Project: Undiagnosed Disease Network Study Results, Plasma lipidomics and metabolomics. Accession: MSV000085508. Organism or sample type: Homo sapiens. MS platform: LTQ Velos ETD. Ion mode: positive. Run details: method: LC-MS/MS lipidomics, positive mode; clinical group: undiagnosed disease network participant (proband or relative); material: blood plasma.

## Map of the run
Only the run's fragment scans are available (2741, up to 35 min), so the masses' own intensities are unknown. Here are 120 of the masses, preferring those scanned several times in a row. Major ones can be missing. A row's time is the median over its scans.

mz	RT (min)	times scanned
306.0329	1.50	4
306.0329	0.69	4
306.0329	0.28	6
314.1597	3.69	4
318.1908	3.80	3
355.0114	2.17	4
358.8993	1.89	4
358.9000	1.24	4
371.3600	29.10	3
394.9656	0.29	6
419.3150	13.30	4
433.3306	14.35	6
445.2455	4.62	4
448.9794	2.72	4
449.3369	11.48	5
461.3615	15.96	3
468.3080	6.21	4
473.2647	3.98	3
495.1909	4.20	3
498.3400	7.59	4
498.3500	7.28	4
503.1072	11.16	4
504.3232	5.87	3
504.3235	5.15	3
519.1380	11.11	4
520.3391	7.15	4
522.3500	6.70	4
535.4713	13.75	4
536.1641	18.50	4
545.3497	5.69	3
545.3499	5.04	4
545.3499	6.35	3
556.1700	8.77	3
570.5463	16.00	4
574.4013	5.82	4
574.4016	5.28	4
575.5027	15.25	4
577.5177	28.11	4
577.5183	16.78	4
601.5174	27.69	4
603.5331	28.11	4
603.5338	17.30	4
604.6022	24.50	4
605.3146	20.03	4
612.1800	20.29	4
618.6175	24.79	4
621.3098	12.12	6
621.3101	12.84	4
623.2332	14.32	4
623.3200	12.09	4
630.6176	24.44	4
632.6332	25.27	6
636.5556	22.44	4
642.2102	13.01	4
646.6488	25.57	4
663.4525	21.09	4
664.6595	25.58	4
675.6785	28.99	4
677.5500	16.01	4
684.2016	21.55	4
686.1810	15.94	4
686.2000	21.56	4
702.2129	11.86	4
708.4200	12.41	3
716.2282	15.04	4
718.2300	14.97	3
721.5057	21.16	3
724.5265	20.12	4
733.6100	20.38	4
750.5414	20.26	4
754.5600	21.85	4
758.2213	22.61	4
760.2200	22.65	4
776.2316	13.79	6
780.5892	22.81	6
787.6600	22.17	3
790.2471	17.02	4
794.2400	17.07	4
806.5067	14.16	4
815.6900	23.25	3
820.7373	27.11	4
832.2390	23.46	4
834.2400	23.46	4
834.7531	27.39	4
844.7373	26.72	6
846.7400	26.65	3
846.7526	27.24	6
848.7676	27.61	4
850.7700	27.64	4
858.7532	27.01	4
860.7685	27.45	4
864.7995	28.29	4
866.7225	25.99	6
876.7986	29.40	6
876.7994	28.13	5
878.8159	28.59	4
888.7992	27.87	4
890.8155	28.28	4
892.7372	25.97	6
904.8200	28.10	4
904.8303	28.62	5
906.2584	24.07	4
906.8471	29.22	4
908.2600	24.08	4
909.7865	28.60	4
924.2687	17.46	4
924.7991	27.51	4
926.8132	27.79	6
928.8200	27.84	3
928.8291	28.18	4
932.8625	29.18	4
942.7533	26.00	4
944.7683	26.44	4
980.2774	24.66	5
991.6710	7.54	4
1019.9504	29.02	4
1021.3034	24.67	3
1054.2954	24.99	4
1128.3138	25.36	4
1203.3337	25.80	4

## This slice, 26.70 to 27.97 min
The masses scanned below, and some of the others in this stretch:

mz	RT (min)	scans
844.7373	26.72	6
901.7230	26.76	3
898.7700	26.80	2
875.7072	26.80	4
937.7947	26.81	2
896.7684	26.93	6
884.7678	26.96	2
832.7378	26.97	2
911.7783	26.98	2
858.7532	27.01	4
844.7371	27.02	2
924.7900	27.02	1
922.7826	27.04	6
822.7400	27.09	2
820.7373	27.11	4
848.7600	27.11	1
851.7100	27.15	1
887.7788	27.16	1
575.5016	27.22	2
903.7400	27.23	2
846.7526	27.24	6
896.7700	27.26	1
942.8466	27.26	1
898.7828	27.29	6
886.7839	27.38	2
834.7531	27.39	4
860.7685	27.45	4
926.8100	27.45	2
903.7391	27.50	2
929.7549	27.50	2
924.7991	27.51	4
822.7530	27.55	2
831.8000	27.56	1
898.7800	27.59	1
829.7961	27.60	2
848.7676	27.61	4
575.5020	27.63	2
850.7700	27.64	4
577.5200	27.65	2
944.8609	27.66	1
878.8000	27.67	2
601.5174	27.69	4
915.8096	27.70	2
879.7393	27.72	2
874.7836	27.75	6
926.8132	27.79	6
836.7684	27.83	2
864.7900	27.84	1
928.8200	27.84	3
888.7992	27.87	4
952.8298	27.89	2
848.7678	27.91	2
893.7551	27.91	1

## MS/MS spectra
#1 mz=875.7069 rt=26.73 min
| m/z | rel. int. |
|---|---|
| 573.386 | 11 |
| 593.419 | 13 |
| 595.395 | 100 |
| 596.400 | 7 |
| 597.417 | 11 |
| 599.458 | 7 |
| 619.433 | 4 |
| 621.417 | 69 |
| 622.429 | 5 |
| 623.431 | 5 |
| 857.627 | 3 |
Best ion formula, uncertain: C55H96NaO6+.
Peak formulas, by exact mass:
- 593.419 = C36H58NaO5+
- 595.395 = C35H56NaO6+
- 619.433 = C38H60NaO5+
- 623.431 = C37H60NaO6+

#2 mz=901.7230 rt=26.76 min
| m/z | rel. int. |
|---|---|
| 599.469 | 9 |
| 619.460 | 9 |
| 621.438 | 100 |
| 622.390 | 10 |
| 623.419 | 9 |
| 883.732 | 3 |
The ion is C57H98NaO6+. A better scan would help confirm this. Much of the strong signal is not assigned to this ion.

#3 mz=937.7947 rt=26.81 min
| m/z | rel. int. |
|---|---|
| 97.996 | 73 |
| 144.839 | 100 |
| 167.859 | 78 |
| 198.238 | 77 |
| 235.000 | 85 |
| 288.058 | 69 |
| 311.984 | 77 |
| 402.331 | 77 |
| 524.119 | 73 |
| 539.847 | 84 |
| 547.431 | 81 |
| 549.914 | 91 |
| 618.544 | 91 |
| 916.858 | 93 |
Best ion formula, uncertain: C59H105N2O6+. Another ion of the same compound would help confirm this.

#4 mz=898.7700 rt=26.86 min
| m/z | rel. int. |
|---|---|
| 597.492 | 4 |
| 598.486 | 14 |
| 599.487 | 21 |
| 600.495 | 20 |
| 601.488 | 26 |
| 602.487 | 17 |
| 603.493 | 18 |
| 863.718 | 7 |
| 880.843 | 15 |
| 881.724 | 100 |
Best ion formula, uncertain: C57H102NO6+. The selected precursor is its M+2 isotope peak.

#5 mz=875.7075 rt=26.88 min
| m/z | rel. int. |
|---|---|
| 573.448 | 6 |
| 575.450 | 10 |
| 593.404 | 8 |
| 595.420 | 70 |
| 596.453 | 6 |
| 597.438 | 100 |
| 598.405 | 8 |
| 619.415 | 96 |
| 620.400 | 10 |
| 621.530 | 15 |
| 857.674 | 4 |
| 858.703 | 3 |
The ion is C55H96NaO6+. A better scan would help confirm this. Much of the strong signal is not assigned to this ion.

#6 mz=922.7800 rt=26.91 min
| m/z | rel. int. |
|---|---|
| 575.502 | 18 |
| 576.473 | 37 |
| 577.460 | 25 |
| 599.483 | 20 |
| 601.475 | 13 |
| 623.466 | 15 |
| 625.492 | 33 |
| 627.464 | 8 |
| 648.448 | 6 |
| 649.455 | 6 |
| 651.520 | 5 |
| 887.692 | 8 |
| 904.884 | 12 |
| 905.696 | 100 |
The ion is C59H104NO6+. A better scan would help confirm this. Much of the strong signal is not assigned to this ion.

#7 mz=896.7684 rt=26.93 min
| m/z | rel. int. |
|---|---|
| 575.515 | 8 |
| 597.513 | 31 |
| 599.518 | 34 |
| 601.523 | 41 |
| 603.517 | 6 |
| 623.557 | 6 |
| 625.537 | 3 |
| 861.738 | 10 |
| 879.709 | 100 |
Best ion formula, uncertain: C57H102NO6+. A better scan would help confirm this.

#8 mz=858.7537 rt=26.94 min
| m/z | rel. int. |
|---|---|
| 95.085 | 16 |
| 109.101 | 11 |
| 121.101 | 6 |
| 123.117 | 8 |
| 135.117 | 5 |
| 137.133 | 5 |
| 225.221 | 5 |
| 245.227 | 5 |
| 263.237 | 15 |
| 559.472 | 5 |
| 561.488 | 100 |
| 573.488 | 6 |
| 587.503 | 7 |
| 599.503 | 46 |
[M+NH4]+ of TG 51:4, C54H96O6 (rule-based lipid annotation).
Peak formulas, by exact mass:
- 95.085 = C7H11+
- 109.101 = C8H13+
- 121.101 = C9H13+
- 123.117 = C9H15+
- 135.117 = C10H15+
- 137.133 = C10H17+
- 225.221 = C15H29O+
- 245.227 = C18H29+
- 263.237 = C18H31O+
- 559.472 = C36H63O4+
- 561.488 = C36H65O4+
- 573.488 = C37H65O4+
- 587.503 = C38H67O4+
- 599.503 = C39H67O4+

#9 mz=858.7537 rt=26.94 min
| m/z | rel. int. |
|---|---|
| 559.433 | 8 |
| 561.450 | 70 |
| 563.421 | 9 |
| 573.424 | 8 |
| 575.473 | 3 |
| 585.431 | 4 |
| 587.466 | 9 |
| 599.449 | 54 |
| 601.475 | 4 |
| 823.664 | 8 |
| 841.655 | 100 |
The ion is C54H100NO6+. A better scan would help confirm this. Much of the strong signal is not assigned to this ion.

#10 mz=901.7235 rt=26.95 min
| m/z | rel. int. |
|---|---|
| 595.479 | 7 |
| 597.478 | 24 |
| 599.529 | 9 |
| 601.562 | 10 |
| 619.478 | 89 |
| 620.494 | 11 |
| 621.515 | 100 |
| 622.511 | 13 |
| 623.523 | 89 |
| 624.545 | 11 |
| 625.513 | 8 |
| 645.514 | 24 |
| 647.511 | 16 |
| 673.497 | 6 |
The ion is C57H98NaO6+. A better scan would help confirm this.

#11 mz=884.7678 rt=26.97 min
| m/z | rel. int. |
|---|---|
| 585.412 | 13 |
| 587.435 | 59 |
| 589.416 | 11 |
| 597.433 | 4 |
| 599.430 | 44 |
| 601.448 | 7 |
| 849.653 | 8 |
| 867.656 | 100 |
The ion is C56H102NO6+. A better scan would help confirm this. Much of the strong signal is not assigned to this ion.

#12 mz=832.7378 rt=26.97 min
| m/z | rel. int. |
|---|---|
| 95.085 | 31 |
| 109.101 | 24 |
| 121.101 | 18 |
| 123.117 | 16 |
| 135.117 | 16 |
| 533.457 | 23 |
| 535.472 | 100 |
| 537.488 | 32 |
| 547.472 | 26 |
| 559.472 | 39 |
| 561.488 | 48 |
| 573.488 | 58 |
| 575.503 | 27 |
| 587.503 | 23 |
triacylglycerol; TG 49:3; C52H94O6; [M+NH4]+.
Peak formulas, by exact mass:
- 95.085 = C7H11+
- 109.101 = C8H13+
- 121.101 = C9H13+
- 123.117 = C9H15+
- 135.117 = C10H15+
- 533.457 = C34H61O4+
- 535.472 = C34H63O4+
- 537.488 = C34H65O4+
- 547.472 = C35H63O4+
- 559.472 = C36H63O4+
- 561.488 = C36H65O4+
- 573.488 = C37H65O4+
- 575.503 = C37H67O4+
- 587.503 = C38H67O4+

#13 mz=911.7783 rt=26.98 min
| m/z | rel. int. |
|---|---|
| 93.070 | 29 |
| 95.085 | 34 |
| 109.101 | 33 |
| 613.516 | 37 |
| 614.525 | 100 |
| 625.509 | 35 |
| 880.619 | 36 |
Best ion formula, uncertain: C57H103N2O6+. Another ion of the same compound would help confirm this.
Peak formulas, by exact mass:
- 93.070 = C7H9+
- 95.085 = C7H11+
- 109.101 = C8H13+
- 613.516 = C35H69N2O6+
- 625.509 = C40H67NO4+•

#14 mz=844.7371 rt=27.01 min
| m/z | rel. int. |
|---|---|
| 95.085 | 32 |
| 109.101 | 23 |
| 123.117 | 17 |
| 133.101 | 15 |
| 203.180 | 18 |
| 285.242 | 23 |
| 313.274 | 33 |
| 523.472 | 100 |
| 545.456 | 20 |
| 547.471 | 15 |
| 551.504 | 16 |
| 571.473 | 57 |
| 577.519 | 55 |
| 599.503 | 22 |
Level 3: TG 50:4 | C53H94O6 | [M+NH4]+. Sum composition; the individual chains are not resolved.
Peak formulas, by exact mass:
- 95.085 = C7H11+
- 109.101 = C8H13+
- 123.117 = C9H15+
- 133.101 = C10H13+
- 203.180 = C15H23+
- 285.242 = C17H33O3+
- 313.274 = C19H37O3+
- 523.472 = C33H63O4+
- 545.456 = C35H61O4+
- 547.471 = C35H63O4+
- 551.504 = C35H67O4+
- 571.473 = C37H63O4+
- 577.519 = C37H69O4+
- 599.503 = C39H67O4+

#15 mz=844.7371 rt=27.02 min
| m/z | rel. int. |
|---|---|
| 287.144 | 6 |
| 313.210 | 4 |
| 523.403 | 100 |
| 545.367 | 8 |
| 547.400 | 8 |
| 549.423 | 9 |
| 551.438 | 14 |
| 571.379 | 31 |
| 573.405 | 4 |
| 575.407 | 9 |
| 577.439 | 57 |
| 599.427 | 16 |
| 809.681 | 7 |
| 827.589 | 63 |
The ion is C53H98NO6+. A better scan would help confirm this.

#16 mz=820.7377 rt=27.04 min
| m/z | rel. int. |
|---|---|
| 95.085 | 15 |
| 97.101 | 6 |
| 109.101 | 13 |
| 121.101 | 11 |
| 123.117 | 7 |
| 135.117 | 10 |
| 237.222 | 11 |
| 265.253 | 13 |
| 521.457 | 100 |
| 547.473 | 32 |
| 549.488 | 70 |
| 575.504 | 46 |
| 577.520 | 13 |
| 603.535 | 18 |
Level 3: TG 48:2 | C51H94O6 | [M+NH4]+. Sum composition; the individual chains are not resolved.
Peak formulas, by exact mass:
- 95.085 = C7H11+
- 97.101 = C7H13+
- 109.101 = C8H13+
- 121.101 = C9H13+
- 123.117 = C9H15+
- 135.117 = C10H15+
- 237.222 = C16H29O+
- 265.253 = C18H33O+
- 521.457 = C33H61O4+
- 547.473 = C35H63O4+
- 549.488 = C35H65O4+
- 575.504 = C37H67O4+
- 577.520 = C37H69O4+
- 603.535 = C39H71O4+

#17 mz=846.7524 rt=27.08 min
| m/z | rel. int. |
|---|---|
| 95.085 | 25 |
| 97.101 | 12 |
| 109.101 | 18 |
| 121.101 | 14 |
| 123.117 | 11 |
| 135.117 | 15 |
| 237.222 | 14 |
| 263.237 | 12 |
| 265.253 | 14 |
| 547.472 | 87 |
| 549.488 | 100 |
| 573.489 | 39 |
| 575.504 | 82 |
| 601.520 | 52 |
Lipid: TG 50:3 (C53H96O6, [M+NH4]+). Only the total of carbons and double bonds is known.
Peak formulas, by exact mass:
- 95.085 = C7H11+
- 97.101 = C7H13+
- 109.101 = C8H13+
- 121.101 = C9H13+
- 123.117 = C9H15+
- 135.117 = C10H15+
- 237.222 = C16H29O+
- 263.237 = C18H31O+
- 265.253 = C18H33O+
- 547.472 = C35H63O4+
- 549.488 = C35H65O4+
- 573.489 = C37H65O4+
- 575.504 = C37H67O4+
- 601.520 = C39H69O4+

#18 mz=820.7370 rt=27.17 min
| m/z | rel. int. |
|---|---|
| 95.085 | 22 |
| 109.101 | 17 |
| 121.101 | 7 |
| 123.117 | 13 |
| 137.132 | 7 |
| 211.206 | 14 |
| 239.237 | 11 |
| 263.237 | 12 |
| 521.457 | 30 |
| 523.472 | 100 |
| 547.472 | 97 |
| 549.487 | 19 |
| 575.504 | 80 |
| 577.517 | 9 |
[M+NH4]+ of TG 48:2, C51H94O6 (rule-based lipid annotation).
Peak formulas, by exact mass:
- 95.085 = C7H11+
- 109.101 = C8H13+
- 121.101 = C9H13+
- 123.117 = C9H15+
- 137.132 = C10H17+
- 211.206 = C14H27O+
- 239.237 = C16H31O+
- 263.237 = C18H31O+
- 521.457 = C33H61O4+
- 523.472 = C33H63O4+
- 547.472 = C35H63O4+
- 549.487 = C35H65O4+
- 575.504 = C37H67O4+
- 577.517 = C37H69O4+

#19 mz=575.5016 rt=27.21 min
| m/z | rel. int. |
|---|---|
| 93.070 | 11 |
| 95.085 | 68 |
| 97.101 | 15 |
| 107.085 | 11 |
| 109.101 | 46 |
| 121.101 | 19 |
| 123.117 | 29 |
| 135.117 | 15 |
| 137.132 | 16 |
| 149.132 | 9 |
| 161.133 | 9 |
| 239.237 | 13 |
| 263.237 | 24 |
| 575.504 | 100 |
The ion is C37H67O4+. Class: Glycerolipids.
Peak formulas, by exact mass:
- 93.070 = C7H9+
- 95.085 = C7H11+
- 97.101 = C7H13+
- 107.085 = C8H11+
- 109.101 = C8H13+
- 121.101 = C9H13+
- 123.117 = C9H15+
- 135.117 = C10H15+
- 137.132 = C10H17+
- 149.132 = C11H17+
- 161.133 = C12H17+
- 239.237 = C16H31O+
- 263.237 = C18H31O+
- 575.504 = precursor

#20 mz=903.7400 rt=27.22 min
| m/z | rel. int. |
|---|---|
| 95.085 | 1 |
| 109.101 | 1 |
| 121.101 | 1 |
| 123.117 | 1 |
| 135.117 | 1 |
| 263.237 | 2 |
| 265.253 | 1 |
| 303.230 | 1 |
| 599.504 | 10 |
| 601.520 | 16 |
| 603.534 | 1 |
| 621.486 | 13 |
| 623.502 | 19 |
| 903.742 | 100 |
C57H100NaO6+; most likely C57H100O6 as [M+Na]+. No structure assigned. Class: Glycerolipids.
Peak formulas, by exact mass:
- 95.085 = C7H11+
- 109.101 = C8H13+
- 121.101 = C9H13+
- 123.117 = C9H15+
- 135.117 = C10H15+
- 263.237 = C18H31O+
- 265.253 = C18H33O+
- 303.230 = C18H32NaO2+
- 601.520 = C39H69O4+
- 903.742 = precursor

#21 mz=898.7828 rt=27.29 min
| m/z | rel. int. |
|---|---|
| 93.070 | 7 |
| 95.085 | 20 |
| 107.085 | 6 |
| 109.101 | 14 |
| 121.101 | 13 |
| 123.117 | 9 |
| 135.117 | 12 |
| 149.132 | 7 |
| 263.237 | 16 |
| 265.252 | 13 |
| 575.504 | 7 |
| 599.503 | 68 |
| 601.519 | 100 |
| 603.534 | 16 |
Comes out with scan 20, and the two masses fit one molecule, C57H100O6, as [M+Na]+ there and [M+NH4]+ here. Lipid: TG 54:5 (C57H100O6, [M+NH4]+).
Peak formulas, by exact mass:
- 93.070 = C7H9+
- 95.085 = C7H11+
- 107.085 = C8H11+
- 109.101 = C8H13+
- 121.101 = C9H13+
- 123.117 = C9H15+
- 135.117 = C10H15+
- 149.132 = C11H17+
- 263.237 = C18H31O+
- 265.252 = C18H33O+
- 575.504 = C37H67O4+
- 599.503 = C39H67O4+
- 601.519 = C39H69O4+
- 603.534 = C39H71O4+

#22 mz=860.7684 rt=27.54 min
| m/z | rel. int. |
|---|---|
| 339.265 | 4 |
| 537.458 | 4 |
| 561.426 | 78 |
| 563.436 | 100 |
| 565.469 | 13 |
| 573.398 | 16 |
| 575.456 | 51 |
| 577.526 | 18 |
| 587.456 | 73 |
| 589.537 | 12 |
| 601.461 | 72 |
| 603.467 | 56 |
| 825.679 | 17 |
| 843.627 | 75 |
Best ion formula, uncertain: C54H102NO6+. Much of the strong signal is not assigned to this ion.

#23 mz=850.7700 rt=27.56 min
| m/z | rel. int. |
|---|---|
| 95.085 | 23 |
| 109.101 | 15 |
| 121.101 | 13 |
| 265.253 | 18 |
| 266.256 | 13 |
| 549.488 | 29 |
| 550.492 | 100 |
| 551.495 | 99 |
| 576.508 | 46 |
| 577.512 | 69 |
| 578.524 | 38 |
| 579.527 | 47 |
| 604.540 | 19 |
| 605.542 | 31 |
Fragments with one fitting formula: 121.101 C9H13+, 109.101 C8H13+, 95.085 C7H11+.

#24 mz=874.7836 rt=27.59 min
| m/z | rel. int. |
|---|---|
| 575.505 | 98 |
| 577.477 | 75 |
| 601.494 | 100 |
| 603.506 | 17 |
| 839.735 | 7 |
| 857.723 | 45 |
Best ion formula, uncertain: C55H104NO6+. Much of the strong signal is not assigned to this ion.

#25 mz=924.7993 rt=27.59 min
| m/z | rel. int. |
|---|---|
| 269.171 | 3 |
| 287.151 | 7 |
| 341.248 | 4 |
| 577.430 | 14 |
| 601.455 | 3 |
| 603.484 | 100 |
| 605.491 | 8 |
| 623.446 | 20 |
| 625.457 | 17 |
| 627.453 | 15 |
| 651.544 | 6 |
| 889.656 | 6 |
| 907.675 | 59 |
Best ion formula, uncertain: C59H106NO6+.

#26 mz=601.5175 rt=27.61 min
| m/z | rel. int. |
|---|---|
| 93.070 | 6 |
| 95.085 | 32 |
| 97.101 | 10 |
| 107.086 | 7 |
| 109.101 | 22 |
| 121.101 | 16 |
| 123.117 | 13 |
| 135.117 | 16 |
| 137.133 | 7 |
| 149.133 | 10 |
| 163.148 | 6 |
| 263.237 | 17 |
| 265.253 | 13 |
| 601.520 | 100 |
Best ion formula, uncertain: C39H69O4+.
Peak formulas, by exact mass:
- 93.070 = C7H9+
- 95.085 = C7H11+
- 97.101 = C7H13+
- 107.086 = C8H11+
- 109.101 = C8H13+
- 121.101 = C9H13+
- 123.117 = C9H15+
- 135.117 = C10H15+
- 137.133 = C10H17+
- 149.133 = C11H17+
- 163.148 = C12H19+
- 263.237 = C18H31O+
- 265.253 = C18H33O+
- 601.520 = precursor

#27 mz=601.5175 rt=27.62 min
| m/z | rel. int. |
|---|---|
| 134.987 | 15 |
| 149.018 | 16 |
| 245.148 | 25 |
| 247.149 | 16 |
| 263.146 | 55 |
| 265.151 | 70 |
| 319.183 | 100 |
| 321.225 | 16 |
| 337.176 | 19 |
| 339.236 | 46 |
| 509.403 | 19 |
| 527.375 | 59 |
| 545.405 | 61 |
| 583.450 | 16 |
Best ion formula, uncertain: C39H69O4+. A better scan would help confirm this. Much of the strong signal is not assigned to this ion.

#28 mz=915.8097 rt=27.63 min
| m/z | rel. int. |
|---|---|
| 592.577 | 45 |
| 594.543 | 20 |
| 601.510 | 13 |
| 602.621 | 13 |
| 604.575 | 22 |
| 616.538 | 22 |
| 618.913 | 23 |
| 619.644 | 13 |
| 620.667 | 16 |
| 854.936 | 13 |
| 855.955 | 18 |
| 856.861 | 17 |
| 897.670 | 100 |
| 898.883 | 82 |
Best ion formula, uncertain: C57H107N2O6+. Another ion of the same compound would help confirm this.

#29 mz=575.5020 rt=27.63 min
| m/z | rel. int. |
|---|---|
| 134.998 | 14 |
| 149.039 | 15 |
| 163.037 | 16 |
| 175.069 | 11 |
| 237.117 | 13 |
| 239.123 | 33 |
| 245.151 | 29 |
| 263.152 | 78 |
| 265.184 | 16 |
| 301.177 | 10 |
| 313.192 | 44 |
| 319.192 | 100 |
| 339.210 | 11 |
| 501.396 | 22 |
The ion is C37H67O4+. A better scan would help confirm this. Much of the strong signal is not assigned to this ion.

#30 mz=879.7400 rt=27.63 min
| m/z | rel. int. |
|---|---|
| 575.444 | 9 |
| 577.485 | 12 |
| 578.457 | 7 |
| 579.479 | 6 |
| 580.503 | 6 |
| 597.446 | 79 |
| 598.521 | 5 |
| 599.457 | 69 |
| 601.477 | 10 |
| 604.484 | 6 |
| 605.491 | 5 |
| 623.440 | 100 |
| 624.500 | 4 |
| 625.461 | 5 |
The ion is C55H100NaO6+. A better scan would help confirm this.

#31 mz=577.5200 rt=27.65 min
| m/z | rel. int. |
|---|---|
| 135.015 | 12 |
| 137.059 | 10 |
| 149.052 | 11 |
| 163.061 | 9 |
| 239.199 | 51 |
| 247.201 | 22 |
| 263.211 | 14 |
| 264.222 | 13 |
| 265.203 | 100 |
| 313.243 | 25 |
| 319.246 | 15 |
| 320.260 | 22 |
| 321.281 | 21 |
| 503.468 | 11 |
The ion is C37H69O4+. A better scan would help confirm this. Much of the strong signal is not assigned to this ion.

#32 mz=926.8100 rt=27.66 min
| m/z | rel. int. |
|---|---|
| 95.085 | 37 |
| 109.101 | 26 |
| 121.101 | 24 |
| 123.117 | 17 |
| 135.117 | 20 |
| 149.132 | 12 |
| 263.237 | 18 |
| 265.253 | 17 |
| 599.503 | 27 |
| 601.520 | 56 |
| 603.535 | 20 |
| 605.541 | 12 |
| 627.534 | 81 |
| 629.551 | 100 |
Best ion formula, uncertain: C59H106NO6+.

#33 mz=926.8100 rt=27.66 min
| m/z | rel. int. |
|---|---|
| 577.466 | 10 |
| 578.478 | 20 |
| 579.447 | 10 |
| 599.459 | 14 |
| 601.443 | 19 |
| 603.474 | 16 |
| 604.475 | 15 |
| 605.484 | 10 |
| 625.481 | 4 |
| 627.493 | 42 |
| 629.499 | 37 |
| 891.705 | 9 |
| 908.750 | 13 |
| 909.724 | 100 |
The ion is C59H108NO6+. A better scan would help confirm this.

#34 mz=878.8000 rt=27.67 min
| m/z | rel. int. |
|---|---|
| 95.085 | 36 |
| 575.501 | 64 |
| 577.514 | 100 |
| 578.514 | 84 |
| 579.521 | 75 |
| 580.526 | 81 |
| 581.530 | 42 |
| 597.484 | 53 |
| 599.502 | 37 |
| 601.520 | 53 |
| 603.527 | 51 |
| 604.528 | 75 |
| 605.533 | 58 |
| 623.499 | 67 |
Fragments with one fitting formula: 95.085 C7H11+.

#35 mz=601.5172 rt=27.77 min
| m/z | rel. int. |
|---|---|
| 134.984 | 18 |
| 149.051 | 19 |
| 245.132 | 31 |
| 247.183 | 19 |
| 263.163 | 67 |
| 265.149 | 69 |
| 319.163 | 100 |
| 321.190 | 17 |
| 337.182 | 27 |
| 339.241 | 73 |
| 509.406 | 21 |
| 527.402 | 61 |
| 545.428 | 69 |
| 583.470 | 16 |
Best ion formula, uncertain: C39H69O4+. A better scan would help confirm this. Much of the strong signal is not assigned to this ion.

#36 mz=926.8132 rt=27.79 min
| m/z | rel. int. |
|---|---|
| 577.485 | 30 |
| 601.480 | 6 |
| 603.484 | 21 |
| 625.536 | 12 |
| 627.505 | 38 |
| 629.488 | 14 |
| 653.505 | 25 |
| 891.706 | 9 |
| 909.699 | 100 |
Best ion formula, uncertain: C59H108NO6+. A better scan would help confirm this. Much of the strong signal is not assigned to this ion.

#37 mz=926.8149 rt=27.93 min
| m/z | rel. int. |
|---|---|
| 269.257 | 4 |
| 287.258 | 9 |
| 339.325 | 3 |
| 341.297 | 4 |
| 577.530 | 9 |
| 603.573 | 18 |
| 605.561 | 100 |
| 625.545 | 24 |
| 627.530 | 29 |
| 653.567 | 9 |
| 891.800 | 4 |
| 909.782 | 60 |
The ion is C59H108NO6+. A better scan would help confirm this.

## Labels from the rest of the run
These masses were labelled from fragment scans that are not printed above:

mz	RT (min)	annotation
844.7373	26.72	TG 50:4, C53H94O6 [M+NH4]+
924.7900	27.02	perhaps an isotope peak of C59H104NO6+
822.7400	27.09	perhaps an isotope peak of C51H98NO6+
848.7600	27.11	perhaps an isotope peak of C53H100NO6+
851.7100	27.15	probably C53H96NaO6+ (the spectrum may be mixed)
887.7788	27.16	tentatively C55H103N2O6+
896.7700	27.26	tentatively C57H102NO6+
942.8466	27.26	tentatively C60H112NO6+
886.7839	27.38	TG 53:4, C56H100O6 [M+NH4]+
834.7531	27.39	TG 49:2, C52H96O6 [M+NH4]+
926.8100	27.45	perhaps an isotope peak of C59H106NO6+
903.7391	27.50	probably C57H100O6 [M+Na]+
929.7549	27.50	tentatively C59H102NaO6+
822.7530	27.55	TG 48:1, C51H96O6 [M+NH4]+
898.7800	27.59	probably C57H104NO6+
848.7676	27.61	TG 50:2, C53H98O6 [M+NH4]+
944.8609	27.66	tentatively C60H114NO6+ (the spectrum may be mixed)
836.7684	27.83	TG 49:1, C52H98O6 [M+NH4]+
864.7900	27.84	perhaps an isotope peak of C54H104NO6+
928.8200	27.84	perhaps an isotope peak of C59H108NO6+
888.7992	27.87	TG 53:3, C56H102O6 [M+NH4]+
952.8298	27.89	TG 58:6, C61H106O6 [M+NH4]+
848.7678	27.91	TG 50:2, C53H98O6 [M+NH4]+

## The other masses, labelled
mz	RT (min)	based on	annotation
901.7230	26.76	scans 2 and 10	probably C57H98NaO6+ (the spectrum may be mixed)
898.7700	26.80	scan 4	perhaps an isotope peak of C57H102NO6+
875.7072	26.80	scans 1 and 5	tentatively C55H96NaO6+
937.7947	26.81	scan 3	tentatively C59H105N2O6+
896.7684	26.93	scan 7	tentatively C57H102NO6+
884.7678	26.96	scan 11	probably C56H102NO6+ (the spectrum may be mixed)
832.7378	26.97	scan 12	TG 49:3, C52H94O6 [M+NH4]+
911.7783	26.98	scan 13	tentatively C57H103N2O6+
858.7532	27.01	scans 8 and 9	TG 51:4, C54H96O6 [M+NH4]+
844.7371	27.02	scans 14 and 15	TG 50:4, C53H94O6 [M+NH4]+
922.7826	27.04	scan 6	probably C59H104NO6+ (the spectrum may be mixed)
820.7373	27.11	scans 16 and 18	TG 48:2, C51H94O6 [M+NH4]+
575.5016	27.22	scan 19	C37H67O4+
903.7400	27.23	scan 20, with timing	probably [M+Na]+ of the molecule that gives 898.7828 (TG 54:5)
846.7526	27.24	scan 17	TG 50:3, C53H96O6 [M+NH4]+
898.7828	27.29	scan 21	TG 54:5, C57H100O6 [M+NH4]+
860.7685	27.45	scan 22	tentatively C54H102NO6+ (the spectrum may be mixed)
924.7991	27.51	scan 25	tentatively C59H106NO6+
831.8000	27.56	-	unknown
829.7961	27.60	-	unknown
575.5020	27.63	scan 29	probably C37H67O4+ (the spectrum may be mixed)
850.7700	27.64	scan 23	unknown
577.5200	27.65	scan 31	probably C37H69O4+ (the spectrum may be mixed)
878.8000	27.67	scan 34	unknown
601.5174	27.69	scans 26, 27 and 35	tentatively C39H69O4+
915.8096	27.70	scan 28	tentatively C57H107N2O6+
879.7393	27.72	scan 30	probably C55H100NaO6+
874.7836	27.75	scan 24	tentatively C55H104NO6+ (the spectrum may be mixed)
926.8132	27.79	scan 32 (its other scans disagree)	perhaps an isotope peak of C59H106NO6+
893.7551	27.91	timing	probably [M+Na]+ of the molecule that gives 888.7992 (TG 53:3)

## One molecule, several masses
- At 27.29 min, 2 masses probably come from one molecule, TG 54:5 (C57H100O6): 898.7828 [M+NH4]+ and 903.7400 [M+Na]+.
- At 27.87 min, 2 masses probably come from one molecule, TG 53:3 (C56H102O6): 888.7992 [M+NH4]+ and 893.7551 [M+Na]+.